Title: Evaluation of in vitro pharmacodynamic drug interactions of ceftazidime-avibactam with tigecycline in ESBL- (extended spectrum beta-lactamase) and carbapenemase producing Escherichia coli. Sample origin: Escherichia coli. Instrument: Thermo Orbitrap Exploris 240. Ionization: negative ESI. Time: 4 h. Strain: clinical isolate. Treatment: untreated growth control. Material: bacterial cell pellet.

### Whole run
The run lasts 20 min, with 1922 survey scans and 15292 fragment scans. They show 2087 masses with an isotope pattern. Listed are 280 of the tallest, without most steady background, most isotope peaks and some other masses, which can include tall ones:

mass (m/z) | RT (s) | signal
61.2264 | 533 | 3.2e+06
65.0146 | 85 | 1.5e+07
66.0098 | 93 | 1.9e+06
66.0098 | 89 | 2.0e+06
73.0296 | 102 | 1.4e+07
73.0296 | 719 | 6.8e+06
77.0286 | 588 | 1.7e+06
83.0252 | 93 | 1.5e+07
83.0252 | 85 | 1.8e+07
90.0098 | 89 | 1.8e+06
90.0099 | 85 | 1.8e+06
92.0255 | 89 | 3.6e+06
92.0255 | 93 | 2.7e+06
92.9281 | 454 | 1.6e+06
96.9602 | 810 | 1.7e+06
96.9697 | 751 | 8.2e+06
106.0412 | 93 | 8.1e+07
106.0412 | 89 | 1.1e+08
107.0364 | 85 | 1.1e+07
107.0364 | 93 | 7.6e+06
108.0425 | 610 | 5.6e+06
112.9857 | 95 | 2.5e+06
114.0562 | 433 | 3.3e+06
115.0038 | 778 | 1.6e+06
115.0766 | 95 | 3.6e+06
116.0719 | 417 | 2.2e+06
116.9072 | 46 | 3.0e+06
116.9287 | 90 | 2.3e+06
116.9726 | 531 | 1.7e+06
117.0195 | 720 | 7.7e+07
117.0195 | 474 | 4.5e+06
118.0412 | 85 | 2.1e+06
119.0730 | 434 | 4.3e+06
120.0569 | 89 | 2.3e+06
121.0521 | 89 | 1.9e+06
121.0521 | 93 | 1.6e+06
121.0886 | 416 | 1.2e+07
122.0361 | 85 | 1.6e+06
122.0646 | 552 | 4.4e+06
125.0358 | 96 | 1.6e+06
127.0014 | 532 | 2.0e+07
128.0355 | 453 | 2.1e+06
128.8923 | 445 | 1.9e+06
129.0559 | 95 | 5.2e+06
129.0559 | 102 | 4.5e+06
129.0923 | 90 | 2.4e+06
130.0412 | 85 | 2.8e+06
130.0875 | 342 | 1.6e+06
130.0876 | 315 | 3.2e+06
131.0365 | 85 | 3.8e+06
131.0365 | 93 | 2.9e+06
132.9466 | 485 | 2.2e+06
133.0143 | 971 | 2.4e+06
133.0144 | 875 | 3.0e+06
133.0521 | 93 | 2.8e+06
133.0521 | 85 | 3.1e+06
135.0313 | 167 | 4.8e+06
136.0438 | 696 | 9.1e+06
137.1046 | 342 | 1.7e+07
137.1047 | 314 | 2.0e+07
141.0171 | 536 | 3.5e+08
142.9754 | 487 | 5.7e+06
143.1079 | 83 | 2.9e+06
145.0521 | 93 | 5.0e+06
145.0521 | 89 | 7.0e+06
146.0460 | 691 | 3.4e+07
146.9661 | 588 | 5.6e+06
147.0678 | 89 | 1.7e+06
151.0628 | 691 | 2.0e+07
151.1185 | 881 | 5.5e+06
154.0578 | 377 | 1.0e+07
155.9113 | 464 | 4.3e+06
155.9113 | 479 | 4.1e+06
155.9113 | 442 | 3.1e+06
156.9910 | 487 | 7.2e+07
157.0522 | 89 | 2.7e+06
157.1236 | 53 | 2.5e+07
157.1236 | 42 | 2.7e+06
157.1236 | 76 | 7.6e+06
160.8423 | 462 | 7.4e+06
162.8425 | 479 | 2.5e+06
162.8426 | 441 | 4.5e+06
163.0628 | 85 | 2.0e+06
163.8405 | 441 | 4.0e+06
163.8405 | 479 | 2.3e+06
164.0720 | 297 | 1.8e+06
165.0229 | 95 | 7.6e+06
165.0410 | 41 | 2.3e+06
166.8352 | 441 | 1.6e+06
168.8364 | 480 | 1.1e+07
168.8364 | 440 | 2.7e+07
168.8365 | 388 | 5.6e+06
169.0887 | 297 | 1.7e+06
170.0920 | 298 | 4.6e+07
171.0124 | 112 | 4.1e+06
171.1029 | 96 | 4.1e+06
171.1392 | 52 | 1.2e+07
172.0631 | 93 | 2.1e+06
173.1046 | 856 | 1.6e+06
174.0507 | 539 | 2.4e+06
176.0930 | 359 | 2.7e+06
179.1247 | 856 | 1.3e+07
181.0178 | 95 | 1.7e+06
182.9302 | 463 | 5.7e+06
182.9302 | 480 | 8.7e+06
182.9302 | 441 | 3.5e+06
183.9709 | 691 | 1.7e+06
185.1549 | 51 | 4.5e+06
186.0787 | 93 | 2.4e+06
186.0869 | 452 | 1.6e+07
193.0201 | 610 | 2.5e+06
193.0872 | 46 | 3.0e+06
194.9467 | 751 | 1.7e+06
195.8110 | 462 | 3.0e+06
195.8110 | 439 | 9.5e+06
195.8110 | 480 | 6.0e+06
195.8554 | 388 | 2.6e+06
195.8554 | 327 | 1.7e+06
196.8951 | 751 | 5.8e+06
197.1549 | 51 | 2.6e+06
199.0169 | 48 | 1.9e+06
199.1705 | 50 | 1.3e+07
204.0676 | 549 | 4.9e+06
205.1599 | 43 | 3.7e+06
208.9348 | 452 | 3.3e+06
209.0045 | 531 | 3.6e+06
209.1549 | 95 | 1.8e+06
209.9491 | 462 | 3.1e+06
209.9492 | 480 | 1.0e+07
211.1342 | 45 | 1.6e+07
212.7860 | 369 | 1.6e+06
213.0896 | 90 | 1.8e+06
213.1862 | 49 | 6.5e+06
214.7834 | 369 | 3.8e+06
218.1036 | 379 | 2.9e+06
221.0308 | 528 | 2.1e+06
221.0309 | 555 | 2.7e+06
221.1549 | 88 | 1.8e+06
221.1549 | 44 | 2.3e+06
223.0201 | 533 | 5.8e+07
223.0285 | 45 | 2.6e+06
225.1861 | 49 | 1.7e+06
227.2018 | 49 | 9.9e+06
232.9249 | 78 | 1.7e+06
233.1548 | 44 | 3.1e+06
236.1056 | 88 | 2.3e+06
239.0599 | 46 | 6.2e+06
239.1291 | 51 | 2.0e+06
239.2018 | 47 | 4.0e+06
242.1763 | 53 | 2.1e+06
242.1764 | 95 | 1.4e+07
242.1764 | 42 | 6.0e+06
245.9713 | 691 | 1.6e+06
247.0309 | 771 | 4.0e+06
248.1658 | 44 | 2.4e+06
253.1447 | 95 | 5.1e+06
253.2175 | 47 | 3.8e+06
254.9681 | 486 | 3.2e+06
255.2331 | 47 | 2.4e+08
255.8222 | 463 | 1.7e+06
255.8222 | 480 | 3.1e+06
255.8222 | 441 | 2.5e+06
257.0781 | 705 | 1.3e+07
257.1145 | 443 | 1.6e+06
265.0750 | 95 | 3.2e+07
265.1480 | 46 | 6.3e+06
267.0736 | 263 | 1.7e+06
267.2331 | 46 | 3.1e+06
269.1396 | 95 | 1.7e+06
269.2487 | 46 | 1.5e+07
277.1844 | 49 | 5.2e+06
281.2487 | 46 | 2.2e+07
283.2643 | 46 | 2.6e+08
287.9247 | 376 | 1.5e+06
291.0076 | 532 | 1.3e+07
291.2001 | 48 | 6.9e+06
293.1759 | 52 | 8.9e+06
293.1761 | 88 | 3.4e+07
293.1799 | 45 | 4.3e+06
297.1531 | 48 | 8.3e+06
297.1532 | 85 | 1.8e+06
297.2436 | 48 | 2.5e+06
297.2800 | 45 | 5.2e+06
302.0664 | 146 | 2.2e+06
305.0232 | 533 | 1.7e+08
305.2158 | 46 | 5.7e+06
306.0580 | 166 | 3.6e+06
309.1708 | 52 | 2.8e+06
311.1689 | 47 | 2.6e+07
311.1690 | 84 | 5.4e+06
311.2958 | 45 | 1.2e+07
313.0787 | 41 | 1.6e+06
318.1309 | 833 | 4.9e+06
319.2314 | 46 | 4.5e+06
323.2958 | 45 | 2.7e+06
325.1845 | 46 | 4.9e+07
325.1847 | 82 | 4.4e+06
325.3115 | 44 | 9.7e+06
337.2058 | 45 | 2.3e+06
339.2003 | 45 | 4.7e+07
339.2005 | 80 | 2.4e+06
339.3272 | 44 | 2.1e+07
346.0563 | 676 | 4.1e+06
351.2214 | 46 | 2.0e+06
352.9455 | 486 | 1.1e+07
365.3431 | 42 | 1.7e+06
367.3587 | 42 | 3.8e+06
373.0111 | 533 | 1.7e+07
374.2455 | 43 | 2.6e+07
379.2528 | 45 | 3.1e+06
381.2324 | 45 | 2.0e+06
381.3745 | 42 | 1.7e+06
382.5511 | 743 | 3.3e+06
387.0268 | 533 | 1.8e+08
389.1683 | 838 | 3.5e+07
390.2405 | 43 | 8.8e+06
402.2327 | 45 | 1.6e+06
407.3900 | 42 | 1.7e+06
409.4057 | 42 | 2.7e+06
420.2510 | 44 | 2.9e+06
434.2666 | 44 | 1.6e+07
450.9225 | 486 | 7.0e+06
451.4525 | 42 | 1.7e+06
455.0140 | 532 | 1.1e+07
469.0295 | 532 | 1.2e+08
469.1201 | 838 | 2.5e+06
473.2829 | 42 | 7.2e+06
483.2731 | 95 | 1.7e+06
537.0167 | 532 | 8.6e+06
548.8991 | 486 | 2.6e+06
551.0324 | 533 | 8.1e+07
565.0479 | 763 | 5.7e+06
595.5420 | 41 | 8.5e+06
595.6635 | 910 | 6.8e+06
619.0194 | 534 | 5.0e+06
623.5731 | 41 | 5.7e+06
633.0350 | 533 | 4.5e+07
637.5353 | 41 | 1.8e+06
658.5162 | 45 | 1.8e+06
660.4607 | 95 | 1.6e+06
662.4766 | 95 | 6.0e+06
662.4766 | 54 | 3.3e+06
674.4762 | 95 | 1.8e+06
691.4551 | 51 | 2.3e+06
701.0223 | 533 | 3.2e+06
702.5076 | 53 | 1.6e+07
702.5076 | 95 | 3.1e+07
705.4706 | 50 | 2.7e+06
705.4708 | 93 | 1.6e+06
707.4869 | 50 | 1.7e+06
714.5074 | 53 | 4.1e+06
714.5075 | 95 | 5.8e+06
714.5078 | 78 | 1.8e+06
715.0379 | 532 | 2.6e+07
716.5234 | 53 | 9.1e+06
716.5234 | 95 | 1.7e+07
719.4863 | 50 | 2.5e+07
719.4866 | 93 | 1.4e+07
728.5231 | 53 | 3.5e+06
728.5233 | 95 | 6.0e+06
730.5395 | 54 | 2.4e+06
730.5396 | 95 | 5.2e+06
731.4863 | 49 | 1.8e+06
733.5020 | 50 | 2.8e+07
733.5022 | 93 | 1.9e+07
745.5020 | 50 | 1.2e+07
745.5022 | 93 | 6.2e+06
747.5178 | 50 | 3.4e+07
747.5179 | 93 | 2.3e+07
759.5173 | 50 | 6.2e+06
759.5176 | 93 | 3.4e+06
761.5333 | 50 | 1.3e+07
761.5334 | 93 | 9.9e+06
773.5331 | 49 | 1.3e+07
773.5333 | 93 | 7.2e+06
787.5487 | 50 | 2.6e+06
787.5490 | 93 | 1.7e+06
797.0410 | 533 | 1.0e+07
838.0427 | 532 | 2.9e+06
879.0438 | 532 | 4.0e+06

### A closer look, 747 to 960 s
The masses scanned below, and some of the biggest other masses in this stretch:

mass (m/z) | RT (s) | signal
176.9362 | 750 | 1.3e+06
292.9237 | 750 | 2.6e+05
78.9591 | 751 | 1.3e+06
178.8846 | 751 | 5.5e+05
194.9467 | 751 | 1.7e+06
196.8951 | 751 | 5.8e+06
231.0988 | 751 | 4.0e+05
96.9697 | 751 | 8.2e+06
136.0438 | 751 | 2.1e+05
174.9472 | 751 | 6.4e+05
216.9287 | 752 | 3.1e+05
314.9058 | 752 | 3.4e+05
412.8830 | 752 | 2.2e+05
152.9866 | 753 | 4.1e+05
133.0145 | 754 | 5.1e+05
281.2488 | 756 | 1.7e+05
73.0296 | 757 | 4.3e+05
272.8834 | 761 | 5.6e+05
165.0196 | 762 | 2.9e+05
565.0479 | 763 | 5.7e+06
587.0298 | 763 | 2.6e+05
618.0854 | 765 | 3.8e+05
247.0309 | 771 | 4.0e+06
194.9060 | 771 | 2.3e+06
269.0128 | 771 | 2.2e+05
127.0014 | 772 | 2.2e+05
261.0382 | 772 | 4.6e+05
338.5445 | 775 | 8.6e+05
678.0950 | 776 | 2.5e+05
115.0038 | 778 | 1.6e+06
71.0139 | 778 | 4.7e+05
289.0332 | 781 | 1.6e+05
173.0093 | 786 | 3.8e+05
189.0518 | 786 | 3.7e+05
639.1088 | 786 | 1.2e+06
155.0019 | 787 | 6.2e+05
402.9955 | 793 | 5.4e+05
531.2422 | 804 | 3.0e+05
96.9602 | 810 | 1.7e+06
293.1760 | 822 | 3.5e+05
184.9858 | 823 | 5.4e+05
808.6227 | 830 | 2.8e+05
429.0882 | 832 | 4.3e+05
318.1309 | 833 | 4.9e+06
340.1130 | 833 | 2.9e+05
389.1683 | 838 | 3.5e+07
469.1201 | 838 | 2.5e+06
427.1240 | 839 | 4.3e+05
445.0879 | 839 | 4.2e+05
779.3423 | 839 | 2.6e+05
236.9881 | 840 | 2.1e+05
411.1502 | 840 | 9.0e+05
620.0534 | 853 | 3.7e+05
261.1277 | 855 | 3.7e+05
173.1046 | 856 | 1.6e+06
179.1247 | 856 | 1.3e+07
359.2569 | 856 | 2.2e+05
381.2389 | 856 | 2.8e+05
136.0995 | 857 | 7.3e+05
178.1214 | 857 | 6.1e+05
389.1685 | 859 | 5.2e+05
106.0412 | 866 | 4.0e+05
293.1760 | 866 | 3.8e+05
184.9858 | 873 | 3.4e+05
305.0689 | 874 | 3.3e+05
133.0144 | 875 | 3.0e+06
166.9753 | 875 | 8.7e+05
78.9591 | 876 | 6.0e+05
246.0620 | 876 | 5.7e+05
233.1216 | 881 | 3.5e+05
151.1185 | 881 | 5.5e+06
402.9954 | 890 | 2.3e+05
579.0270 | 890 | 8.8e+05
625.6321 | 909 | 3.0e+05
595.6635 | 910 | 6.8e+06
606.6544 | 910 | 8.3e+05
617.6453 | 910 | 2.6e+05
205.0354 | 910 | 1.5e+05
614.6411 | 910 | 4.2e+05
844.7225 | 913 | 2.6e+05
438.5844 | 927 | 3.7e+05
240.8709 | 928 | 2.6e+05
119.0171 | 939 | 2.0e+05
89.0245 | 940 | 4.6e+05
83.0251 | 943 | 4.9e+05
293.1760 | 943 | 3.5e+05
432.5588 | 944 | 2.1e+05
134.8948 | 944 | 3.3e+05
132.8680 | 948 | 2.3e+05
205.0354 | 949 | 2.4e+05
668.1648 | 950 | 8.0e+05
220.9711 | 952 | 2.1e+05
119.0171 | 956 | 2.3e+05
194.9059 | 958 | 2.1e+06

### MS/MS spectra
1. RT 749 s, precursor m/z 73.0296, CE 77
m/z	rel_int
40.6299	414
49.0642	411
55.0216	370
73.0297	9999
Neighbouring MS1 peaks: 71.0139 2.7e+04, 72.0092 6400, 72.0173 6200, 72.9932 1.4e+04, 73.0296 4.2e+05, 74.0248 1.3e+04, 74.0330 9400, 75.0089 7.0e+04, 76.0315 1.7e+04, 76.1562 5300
The ion is C3H5O2-. Possibly formed in the source.

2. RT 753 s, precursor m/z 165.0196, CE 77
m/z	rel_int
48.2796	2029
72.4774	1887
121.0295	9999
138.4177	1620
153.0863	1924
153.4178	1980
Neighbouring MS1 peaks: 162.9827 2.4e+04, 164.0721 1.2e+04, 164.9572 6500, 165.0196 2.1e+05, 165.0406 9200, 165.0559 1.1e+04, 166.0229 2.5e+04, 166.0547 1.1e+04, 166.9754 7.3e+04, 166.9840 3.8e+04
C8H5O4-; most likely C8H6O4 as [M-H]-. No structure assigned. A better scan would help confirm this.
Chance of each structure for C8H6O4 [M-H]-: Piperonylic Acid, O=C(O)c1ccc2c(c1)OCO2: 0.13; Terephthalic acid, O=C(O)c1ccc(C(=O)O)cc1: 0.07; not listed: 0.80
Peak formulas, by exact mass: 121.0295 C7H5O2- (loss of CO2)

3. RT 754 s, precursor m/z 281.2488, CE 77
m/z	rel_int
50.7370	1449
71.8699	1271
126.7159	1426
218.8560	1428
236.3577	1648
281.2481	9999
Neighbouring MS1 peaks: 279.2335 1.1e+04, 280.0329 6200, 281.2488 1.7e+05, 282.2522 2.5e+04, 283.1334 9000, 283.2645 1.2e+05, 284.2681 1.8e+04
Best ion formula, uncertain: C18H33O2-. A better scan would help confirm this.

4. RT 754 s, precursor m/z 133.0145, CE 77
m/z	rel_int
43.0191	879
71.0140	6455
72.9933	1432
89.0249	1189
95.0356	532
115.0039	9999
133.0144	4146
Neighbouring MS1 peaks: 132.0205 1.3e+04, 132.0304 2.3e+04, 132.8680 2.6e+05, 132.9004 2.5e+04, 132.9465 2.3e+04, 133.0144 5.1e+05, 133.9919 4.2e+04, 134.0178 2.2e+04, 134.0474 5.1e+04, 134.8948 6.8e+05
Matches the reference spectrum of Malic acid. Formula C4H6O5, ion [M-H]-, structure C(=O)(O)C(O)CC(=O)O.
Peak formulas, by exact mass: 43.0191 C2H3O- (loss of C2H2O4); 71.0140 C3H3O2- (loss of CH2O3); 72.9933 C2HO3- (loss of C2H4O2); 89.0249 C3H5O3- (loss of CO2); 115.0039 C4H3O4- (loss of H2O); 133.0144 C4H5O5- (precursor)

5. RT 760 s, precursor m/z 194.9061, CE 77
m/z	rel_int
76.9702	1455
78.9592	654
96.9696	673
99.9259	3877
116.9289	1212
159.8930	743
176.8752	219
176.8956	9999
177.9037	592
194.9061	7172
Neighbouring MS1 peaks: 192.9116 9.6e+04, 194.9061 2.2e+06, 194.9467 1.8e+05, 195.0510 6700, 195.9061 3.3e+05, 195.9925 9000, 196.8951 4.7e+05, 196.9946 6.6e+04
Likely inorganic or metal-containing ion.

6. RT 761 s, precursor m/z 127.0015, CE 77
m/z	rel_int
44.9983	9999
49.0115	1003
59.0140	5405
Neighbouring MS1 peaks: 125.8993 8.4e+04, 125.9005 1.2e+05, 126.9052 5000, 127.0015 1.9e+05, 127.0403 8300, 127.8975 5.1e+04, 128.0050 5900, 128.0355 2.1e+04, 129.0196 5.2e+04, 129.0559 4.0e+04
Probably not a sample metabolite as such: salt cluster ion, C3H4O4Na-.

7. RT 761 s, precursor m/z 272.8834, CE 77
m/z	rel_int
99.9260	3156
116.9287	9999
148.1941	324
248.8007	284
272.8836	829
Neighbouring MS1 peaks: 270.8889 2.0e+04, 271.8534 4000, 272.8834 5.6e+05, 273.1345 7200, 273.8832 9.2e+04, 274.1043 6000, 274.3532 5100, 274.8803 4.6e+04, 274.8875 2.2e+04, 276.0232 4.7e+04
Likely inorganic or metal-containing ion.

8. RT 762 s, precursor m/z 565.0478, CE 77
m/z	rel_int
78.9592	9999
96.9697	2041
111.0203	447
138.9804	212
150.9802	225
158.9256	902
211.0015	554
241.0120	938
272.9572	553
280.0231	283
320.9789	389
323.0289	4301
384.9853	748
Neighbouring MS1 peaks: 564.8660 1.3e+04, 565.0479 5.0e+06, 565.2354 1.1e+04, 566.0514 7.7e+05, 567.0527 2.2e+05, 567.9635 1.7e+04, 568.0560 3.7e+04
Neutral formula C15H24N2O17P2 ([M-H]-); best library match Uridine diphosphate glucose, SMILES O=c1ccn(C2OC(COP(=O)(O)OP(=O)(O)OC3OC(CO)C(O)C(O)C3O)C(O)C2O)c(=O)[nH]1. Stereochemistry is not determined.
Peak formulas, by exact mass: 78.9592 O3P-; 96.9697 H2O4P-; 111.0203 C4H3N2O2-; 138.9804 C2H4O5P-; 150.9802 C3H4O5P-; 211.0015 C5H8O7P-; 241.0120 C6H10O8P-; 272.9572 C5H7O9P2-; 280.0231 C8H11NO8P-; 320.9789 C6H11O11P2-; 323.0289 C9H12N2O9P-; 384.9853 C9H11N2O11P2-

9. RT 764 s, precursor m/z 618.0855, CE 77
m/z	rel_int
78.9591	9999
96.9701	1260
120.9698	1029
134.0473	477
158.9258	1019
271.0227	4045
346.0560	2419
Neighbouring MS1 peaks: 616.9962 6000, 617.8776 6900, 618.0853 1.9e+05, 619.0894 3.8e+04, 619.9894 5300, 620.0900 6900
The ion is C17H26N5O16P2-. Likely class: Purine nucleotides.
Peak formulas, by exact mass: 78.9591 O3P-; 96.9701 H2O4P-; 120.9698 C2H2O4P-; 134.0473 C5H4N5-

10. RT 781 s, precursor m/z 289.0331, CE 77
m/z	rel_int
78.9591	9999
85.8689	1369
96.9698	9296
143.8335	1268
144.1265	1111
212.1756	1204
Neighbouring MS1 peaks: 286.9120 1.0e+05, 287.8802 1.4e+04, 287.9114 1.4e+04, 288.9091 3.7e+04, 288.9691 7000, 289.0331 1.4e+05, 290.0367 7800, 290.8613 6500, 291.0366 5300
C7H14O10P-; most likely C7H15O10P as [M-H]-. No structure assigned.
Chance of each structure for C7H15O10P [M-H]-: glycero-manno-heptose 7-phosphate, O=P(O)(O)OCC(O)C1OC(O)C(O)C(O)C1O: 0.44; Sedoheptulose 7-phosphate, O=C(CO)C(O)C(O)C(O)C(O)COP(=O)(O)O: 0.05; glycero-manno-heptose 1-phosphate, O=P(O)(O)OC1OC(C(O)CO)C(O)C(O)C1O: 0.04; not listed: 0.47
Peak formulas, by exact mass: 78.9591 O3P-; 96.9698 H2O4P-

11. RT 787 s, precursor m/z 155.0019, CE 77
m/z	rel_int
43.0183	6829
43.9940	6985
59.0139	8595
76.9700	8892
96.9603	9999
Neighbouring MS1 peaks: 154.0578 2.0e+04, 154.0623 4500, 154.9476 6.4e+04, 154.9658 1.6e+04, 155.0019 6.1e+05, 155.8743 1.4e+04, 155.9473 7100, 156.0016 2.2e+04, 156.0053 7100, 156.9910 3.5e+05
The ion is C3H7O5S-.
Chance of each structure for C3H8O5S [M-H]-: 2-hydroxypropan-2-yl hydrogen sulfate, CC(C)(O)OS(=O)(=O)O: 0.14; LLQ, O=S(=O)(O)CC(O)CO: 0.04; not listed: 0.82
Peak formulas, by exact mass: 43.0183 C2H3O-; 59.0139 C2H3O2- (loss of CH4O3S); 76.9700 CHO2S- (loss of C2H6O3); 96.9603 HO4S- (loss of C3H6O)

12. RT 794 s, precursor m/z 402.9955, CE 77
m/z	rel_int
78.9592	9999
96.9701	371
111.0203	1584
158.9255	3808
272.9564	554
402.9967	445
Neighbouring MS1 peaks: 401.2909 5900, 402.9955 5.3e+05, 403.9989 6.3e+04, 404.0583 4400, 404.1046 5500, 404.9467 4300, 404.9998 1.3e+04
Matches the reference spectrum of Uridine 5'-diphosphate. Formula C9H14N2O12P2, ion [M-H]-, structure O=c1ccn(C2OC(COP(=O)(O)OP(=O)(O)O)C(O)C2O)c(=O)[nH]1. No standard was run, so an isomer is possible.
Peak formulas, by exact mass: 78.9592 O3P- metaphosphate; 96.9701 H2O4P- dihydrogen phosphate; 111.0203 C4H3N2O2- from *n1ccc(=O)[nH]c1=O; 402.9967 C9H13N2O12P2- (precursor)

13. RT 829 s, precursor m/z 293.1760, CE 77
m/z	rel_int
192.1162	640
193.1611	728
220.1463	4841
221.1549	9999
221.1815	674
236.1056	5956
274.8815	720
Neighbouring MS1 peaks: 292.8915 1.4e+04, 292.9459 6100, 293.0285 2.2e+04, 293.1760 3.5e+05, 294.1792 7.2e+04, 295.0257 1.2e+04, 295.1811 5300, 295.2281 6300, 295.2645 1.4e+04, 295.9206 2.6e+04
The ion is best explained as C17H25O4-.
Peak formulas, by exact mass: 220.1463 C14H20O2-•; 221.1549 C14H21O2- (loss of C3H4O2); 236.1056 C13H16O4-•

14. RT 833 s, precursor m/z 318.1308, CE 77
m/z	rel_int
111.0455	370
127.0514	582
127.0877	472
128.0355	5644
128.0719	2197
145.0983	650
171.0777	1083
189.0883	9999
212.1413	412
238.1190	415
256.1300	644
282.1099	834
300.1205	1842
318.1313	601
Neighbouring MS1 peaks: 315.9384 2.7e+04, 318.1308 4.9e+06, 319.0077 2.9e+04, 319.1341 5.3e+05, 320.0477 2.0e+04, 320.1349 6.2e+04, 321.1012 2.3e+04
The ion is C12H20N3O7-. Likely class: Carboxylic acids and derivatives.
Peak formulas, by exact mass: 127.0514 C5H7N2O2-; 127.0877 C6H11N2O-; 128.0355 C5H6NO3-; 128.0719 C6H10NO2-; 145.0983 C6H13N2O2-; 171.0777 C7H11N2O3-; 189.0883 C7H13N2O4-; 212.1413 C10H18N3O2-; 238.1190 C11H16N3O3- (loss of CH4O4); 256.1300 C11H18N3O4- (loss of CH2O3); 282.1099 C12H16N3O5- (loss of 2 H2O); 300.1205 C12H18N3O6- (loss of H2O); 318.1313 C12H20N3O7- (precursor)

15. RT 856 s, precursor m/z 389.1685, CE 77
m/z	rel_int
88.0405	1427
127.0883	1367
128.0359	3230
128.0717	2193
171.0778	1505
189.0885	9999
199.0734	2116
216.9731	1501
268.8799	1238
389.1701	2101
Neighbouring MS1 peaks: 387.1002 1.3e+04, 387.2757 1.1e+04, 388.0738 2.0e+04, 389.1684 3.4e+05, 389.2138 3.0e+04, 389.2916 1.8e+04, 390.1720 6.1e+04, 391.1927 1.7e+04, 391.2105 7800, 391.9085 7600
The ion is C15H25N4O8-.
Peak formulas, by exact mass: 88.0405 C3H6NO2-; 127.0883 C6H11N2O-; 128.0359 C5H6NO3-; 128.0717 C6H10NO2-; 171.0778 C7H11N2O3-; 189.0885 C7H13N2O4-; 199.0734 C8H11N2O4-; 389.1701 C15H25N4O8- (precursor)

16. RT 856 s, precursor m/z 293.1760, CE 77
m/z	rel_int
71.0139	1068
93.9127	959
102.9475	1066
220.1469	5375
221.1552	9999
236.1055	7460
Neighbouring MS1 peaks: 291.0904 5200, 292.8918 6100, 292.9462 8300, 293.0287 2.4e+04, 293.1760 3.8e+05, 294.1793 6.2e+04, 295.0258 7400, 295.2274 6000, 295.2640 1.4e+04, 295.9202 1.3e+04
The ion is C17H25O4-.
Peak formulas, by exact mass: 71.0139 C3H3O2-; 220.1469 C14H20O2-•; 221.1552 C14H21O2- (loss of C3H4O2); 236.1055 C13H16O4-•

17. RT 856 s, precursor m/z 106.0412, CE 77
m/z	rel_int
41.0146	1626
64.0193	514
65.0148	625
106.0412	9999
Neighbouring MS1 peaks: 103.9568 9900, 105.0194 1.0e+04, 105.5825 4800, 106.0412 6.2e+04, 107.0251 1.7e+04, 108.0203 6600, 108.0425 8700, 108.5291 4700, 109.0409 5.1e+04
The ion is C5H4N3-.
Peak formulas, by exact mass: 64.0193 C4H2N- (loss of CH2N2); 65.0148 C3HN2- (loss of C2H3N); 106.0412 C5H4N3- (precursor)

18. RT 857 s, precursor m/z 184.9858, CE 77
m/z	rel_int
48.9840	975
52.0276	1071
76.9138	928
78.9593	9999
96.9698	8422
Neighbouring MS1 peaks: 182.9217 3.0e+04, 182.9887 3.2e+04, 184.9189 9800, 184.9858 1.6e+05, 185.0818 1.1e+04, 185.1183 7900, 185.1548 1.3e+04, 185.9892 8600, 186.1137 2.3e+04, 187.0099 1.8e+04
C3H6O7P-; most likely C3H7O7P as [M-H]-. No structure assigned.
Chance of each structure for C3H7O7P [M-H]-: 3-phosphoglyceric acid, O=C(O)C(O)COP(=O)(O)O: 0.10; 2-phosphoglyceric acid, O=C(O)C(CO)OP(=O)(O)O: 0.10; not listed: 0.80
Peak formulas, by exact mass: 78.9593 O3P-; 96.9698 H2O4P- (loss of C3H4O3)

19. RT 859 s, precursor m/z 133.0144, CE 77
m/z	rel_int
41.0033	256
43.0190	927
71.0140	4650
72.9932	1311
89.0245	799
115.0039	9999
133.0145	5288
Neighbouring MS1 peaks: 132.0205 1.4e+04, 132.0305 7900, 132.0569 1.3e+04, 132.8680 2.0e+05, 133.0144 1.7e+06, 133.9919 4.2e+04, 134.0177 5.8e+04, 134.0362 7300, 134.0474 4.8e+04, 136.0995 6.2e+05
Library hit: Malic acid; C4H6O5; [M-H]-; O=C(O)CC(O)C(=O)O.
Peak formulas, by exact mass: 41.0033 C2HO- (loss of C2H4O4); 43.0190 C2H3O- (loss of C2H2O4); 71.0140 C3H3O2- (loss of CH2O3); 72.9932 C2HO3- (loss of C2H4O2); 89.0245 C3H5O3- (loss of CO2); 115.0039 C4H3O4- (loss of H2O); 133.0145 C4H5O5- (precursor)

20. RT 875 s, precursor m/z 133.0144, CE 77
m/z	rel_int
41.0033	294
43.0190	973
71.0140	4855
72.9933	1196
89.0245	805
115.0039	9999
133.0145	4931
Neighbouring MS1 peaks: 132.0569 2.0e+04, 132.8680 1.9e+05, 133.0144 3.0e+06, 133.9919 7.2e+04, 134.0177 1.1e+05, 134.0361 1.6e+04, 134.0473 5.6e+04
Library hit: Malic acid; C4H6O5; [M-H]-; C(=O)(O)CC(O)C(=O)O.
Peak formulas, by exact mass: 41.0033 C2HO- (loss of C2H4O4); 43.0190 C2H3O- (loss of C2H2O4); 71.0140 C3H3O2- (loss of CH2O3); 72.9933 C2HO3- (loss of C2H4O2); 89.0245 C3H5O3- (loss of CO2); 115.0039 C4H3O4- (loss of H2O); 133.0145 C4H5O5- (precursor)

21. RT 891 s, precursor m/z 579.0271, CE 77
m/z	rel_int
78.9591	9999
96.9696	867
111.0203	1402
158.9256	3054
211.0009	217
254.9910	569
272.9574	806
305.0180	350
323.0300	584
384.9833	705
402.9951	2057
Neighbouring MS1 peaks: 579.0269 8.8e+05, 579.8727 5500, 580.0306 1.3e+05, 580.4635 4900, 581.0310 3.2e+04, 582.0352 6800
Neutral formula C15H22N2O18P2 ([M-H]-); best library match Uridine 5'-diphosphoglucuronic acid, SMILES O=C(O)C1OC(OP(=O)(O)OP(=O)(O)OCC2OC(n3ccc(O)nc3=O)C(O)C2O)C(O)C(O)C1O. A positional isomer or stereoisomer could give the same spectrum.
Peak formulas, by exact mass: 78.9591 O3P-; 96.9696 H2O4P-; 111.0203 C4H3N2O2-; 211.0009 C5H8O7P-; 254.9910 C6H8O9P-; 272.9574 C5H7O9P2-; 305.0180 C9H10N2O8P-; 384.9833 C9H11N2O11P2-; 402.9951 C9H13N2O12P2-

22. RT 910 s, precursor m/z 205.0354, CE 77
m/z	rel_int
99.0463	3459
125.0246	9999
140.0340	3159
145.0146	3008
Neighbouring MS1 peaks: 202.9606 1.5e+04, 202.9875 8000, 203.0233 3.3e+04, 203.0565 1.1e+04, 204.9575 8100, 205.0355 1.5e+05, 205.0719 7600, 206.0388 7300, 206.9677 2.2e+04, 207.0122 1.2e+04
The ion is C7H9O7-.
Peak formulas, by exact mass: 125.0246 C6H5O3- (loss of CH4O4); 145.0146 C5H5O5- (loss of C2H4O2)

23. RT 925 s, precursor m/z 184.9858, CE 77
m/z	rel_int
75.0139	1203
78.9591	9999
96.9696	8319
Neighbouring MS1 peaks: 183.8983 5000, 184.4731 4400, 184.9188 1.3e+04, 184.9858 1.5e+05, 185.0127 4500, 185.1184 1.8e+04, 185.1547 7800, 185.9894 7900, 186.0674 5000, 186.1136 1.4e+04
C3H6O7P-; most likely C3H7O7P as [M-H]-. No structure assigned.
Chance of each structure for C3H7O7P [M-H]-: 3-phosphoglyceric acid, O=C(O)C(O)COP(=O)(O)O: 0.11; 2-phosphoglyceric acid, O=C(O)C(CO)OP(=O)(O)O: 0.11; not listed: 0.78
Peak formulas, by exact mass: 78.9591 O3P-; 96.9696 H2O4P- (loss of C3H4O3)

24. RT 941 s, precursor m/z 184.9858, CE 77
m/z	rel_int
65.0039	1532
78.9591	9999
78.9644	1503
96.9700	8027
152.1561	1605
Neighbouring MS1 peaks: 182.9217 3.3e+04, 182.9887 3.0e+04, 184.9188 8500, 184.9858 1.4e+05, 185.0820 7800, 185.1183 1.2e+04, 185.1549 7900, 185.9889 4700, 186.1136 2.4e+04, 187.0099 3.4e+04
C3H6O7P-; most likely C3H7O7P as [M-H]-. No structure assigned.
Chance of each structure for C3H7O7P [M-H]-: 3-phosphoglyceric acid, O=C(O)C(O)COP(=O)(O)O: 0.22; 2-phosphoglyceric acid, O=C(O)C(CO)OP(=O)(O)O: 0.14; not listed: 0.64
Peak formulas, by exact mass: 78.9591 O3P-; 96.9700 H2O4P- (loss of C3H4O3)

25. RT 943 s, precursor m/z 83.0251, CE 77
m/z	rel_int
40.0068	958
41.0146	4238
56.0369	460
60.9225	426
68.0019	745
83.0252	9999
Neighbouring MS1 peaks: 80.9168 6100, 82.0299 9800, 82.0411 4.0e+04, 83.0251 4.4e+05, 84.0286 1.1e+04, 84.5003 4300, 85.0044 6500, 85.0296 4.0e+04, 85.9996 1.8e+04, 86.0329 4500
C3H3N2O-; most likely C3H4N2O as [M-H]-. No structure assigned.
Chance of each structure for C3H4N2O [M-H]-: N-cyanoacetamide, CC(=O)NC#N: 0.43; not listed: 0.57
Peak formulas, by exact mass: 68.0019 C2N2O-•; 83.0252 C3H3N2O- (precursor)

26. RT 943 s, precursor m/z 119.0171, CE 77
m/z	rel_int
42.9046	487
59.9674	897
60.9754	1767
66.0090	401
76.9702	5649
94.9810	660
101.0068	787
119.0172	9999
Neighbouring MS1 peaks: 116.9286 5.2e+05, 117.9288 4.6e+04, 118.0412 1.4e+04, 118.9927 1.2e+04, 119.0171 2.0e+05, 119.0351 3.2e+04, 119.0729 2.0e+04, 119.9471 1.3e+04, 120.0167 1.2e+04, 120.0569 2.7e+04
Best ion formula, uncertain: C4H7O2S-. Likely class: Sulfonyls.
Peak formulas, by exact mass: 60.9754 CHOS- (loss of C3H6O); 76.9702 CHO2S- (loss of C3H6); 101.0068 C4H5OS- (loss of H2O); 119.0172 C4H7O2S- (precursor)

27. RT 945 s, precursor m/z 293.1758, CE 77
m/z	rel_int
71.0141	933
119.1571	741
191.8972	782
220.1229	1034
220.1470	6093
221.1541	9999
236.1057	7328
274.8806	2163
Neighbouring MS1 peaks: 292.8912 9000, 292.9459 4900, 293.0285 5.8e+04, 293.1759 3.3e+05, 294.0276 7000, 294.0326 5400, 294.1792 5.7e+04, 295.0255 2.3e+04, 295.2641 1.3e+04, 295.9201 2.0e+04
Formula only (level 4): ion C17H25O4-; adduct uncertain.
Peak formulas, by exact mass: 71.0141 C3H3O2-; 220.1470 C14H20O2-•; 221.1541 C14H21O2- (loss of C3H4O2); 236.1057 C13H16O4-•

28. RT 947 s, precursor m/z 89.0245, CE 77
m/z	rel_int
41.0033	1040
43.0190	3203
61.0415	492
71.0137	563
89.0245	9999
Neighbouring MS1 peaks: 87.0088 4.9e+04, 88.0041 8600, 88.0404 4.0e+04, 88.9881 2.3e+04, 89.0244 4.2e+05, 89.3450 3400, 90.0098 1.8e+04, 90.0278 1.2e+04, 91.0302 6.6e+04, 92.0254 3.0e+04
The ion is C3H5O3-.
Peak formulas, by exact mass: 41.0033 C2HO- (loss of CH4O2); 43.0190 C2H3O- (loss of CH2O2); 71.0137 C3H3O2- (loss of H2O); 89.0245 C3H5O3- (precursor)

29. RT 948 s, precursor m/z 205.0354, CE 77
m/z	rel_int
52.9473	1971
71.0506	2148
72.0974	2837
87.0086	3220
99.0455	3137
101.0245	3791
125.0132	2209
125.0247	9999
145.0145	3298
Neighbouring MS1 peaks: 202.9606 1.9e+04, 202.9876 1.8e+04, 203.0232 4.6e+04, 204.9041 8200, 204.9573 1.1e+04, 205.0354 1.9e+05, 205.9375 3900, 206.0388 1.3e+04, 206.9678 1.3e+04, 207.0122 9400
The ion is C7H9O7-. Likely class: Carboxylic acids and derivatives.
Peak formulas, by exact mass: 71.0506 C4H7O-; 87.0086 C3H3O3-; 99.0455 C5H7O2-; 101.0245 C4H5O3-; 125.0247 C6H5O3- (loss of CH4O4); 145.0145 C5H5O5- (loss of C2H4O2)

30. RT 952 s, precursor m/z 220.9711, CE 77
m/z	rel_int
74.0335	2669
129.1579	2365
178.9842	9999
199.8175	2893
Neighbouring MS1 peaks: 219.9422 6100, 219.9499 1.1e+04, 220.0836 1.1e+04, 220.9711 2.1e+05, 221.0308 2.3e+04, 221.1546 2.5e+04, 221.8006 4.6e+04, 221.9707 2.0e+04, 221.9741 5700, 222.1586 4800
Likely inorganic or metal-containing ion.

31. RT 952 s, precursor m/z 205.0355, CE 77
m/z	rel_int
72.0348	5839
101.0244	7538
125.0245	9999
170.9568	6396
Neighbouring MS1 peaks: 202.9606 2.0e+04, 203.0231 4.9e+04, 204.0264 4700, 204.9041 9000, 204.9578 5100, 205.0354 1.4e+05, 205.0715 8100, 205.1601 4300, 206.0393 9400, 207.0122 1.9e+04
Tentatively 2-methylcitrate, CC(C(=O)O)C(O)(CC(=O)O)C(=O)O (C7H10O7, [M-H]-).
Chance of each structure for C7H10O7 [M-H]-: 2-methylcitrate, CC(C(=O)O)C(O)(CC(=O)O)C(=O)O: 0.51; Homocitric acid, O=C(O)CCC(O)(CC(=O)O)C(=O)O: 0.28; 3-(carboxymethyl)-3-hydroxypentanedioic acid, O=C(O)CC(O)(CC(=O)O)CC(=O)O: 0.09; not listed: 0.12
Peak formulas, by exact mass: 101.0244 C4H5O3-; 125.0245 C6H5O3- (loss of CH4O4)

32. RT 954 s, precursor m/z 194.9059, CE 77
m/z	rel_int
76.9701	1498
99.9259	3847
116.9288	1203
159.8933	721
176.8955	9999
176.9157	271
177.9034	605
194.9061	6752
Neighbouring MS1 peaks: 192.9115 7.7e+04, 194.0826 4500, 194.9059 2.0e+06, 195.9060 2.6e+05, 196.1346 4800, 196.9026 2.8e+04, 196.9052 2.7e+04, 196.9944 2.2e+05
Likely inorganic or metal-containing ion.

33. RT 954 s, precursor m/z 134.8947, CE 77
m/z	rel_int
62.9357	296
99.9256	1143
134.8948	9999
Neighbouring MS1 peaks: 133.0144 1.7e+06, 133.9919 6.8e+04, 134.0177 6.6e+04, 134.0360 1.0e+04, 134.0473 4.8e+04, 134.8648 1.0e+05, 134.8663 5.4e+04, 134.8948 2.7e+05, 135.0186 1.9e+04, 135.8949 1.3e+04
Likely inorganic or metal-containing ion. A better scan would help confirm this.

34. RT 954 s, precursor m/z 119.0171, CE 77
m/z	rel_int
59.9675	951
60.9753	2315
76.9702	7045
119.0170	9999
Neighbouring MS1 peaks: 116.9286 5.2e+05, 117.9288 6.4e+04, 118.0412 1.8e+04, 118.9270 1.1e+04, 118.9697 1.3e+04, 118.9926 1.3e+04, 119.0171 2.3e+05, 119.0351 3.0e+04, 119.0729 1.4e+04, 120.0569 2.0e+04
Best ion formula, uncertain: C4H7O2S-.
Peak formulas, by exact mass: 60.9753 CHOS- (loss of C3H6O); 76.9702 CHO2S- (loss of C3H6); 119.0170 C4H7O2S- (precursor)

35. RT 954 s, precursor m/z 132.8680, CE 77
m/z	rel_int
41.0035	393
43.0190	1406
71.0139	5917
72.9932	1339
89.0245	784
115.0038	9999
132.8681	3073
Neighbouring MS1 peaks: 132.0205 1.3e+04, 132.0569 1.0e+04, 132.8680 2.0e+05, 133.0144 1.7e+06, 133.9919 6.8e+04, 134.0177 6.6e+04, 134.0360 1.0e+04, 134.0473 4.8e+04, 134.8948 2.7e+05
Not annotated. The spectrum may be mixed.

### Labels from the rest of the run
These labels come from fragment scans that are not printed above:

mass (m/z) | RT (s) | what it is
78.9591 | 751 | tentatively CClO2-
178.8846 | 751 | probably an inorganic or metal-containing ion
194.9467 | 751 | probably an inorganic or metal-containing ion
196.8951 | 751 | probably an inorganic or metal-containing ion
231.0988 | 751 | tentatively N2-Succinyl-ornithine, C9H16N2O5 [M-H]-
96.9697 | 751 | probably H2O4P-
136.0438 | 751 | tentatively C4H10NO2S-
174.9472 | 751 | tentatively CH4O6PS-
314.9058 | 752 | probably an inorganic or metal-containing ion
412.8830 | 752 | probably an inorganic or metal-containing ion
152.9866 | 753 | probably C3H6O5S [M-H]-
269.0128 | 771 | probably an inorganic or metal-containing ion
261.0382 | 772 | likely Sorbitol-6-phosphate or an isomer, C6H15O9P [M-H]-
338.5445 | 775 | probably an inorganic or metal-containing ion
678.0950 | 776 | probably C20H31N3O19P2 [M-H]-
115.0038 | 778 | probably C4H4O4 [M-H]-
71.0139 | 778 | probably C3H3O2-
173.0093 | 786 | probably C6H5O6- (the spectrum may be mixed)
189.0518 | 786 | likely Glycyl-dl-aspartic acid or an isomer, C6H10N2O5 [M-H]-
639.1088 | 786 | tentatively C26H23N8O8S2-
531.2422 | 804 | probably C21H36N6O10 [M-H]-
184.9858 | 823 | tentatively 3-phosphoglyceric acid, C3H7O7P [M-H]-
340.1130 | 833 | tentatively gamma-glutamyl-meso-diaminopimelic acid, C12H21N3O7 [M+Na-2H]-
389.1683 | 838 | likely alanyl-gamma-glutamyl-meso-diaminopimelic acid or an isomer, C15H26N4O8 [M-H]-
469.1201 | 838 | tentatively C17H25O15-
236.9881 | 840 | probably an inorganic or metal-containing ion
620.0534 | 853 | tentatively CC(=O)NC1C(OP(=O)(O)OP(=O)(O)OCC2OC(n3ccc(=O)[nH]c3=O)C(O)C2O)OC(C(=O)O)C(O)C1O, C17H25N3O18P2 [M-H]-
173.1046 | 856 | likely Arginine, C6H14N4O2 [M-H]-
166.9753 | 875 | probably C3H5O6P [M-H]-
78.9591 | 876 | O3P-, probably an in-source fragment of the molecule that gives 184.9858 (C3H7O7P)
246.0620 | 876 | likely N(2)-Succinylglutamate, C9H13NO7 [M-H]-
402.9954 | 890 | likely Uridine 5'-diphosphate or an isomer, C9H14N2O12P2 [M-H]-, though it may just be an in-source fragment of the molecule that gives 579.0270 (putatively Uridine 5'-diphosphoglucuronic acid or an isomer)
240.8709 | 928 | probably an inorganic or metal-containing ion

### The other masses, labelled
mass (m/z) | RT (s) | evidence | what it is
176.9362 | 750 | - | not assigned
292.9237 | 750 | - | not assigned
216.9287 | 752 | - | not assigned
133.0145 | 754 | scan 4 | putatively Malic acid, C4H6O5 [M-H]-
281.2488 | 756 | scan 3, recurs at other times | tentatively C18H33O2- (perhaps background, or a peak's tail)
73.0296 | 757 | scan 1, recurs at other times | probably C3H5O2- (perhaps background, or a peak's tail)
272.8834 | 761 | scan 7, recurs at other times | probably an inorganic or metal-containing ion (perhaps background, or a peak's tail)
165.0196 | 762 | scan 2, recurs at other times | probably C8H6O4 [M-H]- (perhaps background, or a peak's tail)
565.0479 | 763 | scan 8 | putatively Uridine diphosphate glucose or an isomer, C15H24N2O17P2 [M-H]-
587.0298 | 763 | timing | probably [M+Na-2H]- of the molecule that gives 565.0479 (putatively Uridine diphosphate glucose or an isomer)
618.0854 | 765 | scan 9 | C17H26N5O16P2-
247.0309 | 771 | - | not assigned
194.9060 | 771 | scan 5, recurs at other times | probably an inorganic or metal-containing ion (perhaps background, or a peak's tail)
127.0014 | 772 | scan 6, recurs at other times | probably a salt cluster ion (perhaps background, or a peak's tail)
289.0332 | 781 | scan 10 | probably C7H15O10P [M-H]-
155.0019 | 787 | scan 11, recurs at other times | C3H7O5S- (perhaps background, or a peak's tail)
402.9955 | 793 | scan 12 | putatively Uridine 5'-diphosphate, C9H14N2O12P2 [M-H]-
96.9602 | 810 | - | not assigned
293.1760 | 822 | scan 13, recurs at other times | C17H25O4- (perhaps background, or a peak's tail)
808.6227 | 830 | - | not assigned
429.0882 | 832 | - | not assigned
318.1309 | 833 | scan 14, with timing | probably [M-H]- of the molecule that gives 340.1130 (tentatively gamma-glutamyl-meso-diaminopimelic acid)
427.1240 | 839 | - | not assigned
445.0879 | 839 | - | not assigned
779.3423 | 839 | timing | probably [2M-H]- of the molecule that gives 389.1683 (C15H26N4O8)
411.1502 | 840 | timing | probably [M+Na-2H]- of the molecule that gives 389.1683 (C15H26N4O8)
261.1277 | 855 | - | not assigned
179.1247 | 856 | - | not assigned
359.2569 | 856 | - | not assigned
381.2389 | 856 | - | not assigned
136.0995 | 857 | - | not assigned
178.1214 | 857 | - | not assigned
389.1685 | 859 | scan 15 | C15H25N4O8-
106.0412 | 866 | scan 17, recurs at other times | C5H4N3- (perhaps background, or a peak's tail)
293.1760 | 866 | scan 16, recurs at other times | C17H25O4- (perhaps background, or a peak's tail)
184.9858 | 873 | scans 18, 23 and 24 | probably C3H7O7P [M-H]-
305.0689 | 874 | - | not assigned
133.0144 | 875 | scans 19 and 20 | putatively Malic acid, C4H6O5 [M-H]-
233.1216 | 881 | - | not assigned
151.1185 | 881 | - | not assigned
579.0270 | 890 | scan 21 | putatively Uridine 5'-diphosphoglucuronic acid or an isomer, C15H22N2O18P2 [M-H]-
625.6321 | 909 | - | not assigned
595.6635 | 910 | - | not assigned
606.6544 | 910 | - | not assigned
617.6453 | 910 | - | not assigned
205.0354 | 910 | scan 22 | C7H9O7-
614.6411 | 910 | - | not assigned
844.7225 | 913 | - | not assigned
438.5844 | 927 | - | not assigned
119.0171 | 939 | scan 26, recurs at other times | tentatively C4H7O2S- (perhaps background, or a peak's tail)
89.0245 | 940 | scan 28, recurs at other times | C3H5O3- (perhaps background, or a peak's tail)
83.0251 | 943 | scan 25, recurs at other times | probably C3H4N2O [M-H]- (perhaps background, or a peak's tail)
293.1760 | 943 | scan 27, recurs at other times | C17H25O4- (perhaps background, or a peak's tail)
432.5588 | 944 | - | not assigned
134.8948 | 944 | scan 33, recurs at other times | probably an inorganic or metal-containing ion (perhaps background, or a peak's tail)
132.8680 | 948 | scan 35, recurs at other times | not assigned (perhaps background, or a peak's tail)
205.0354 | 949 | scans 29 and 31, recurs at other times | tentatively 2-methylcitrate, C7H10O7 [M-H]- (perhaps background, or a peak's tail)
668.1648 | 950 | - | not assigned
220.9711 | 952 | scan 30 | probably an inorganic or metal-containing ion
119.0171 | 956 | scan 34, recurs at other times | tentatively C4H7O2S- (perhaps background, or a peak's tail)
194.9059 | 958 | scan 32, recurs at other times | probably an inorganic or metal-containing ion (perhaps background, or a peak's tail)

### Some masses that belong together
- At 763 s, 2 masses probably come from one molecule, putatively Uridine diphosphate glucose or an isomer (C15H24N2O17P2): 565.0479 [M-H]- and 587.0298 [M+Na-2H]-.
- At 833 s, 2 masses probably come from one molecule, tentatively gamma-glutamyl-meso-diaminopimelic acid (C12H21N3O7): 340.1130 [M+Na-2H]- and 318.1309 [M-H]-.
- At 838 s, 3 masses probably come from one molecule, likely alanyl-gamma-glutamyl-meso-diaminopimelic acid or an isomer (C15H26N4O8): 389.1683 [M-H]-, 411.1502 [M+Na-2H]- and 779.3423 [2M-H]-.
- At 873 s, 2 masses probably come from one molecule, C3H7O7P: 184.9858 [M-H]- and 78.9591 fragment.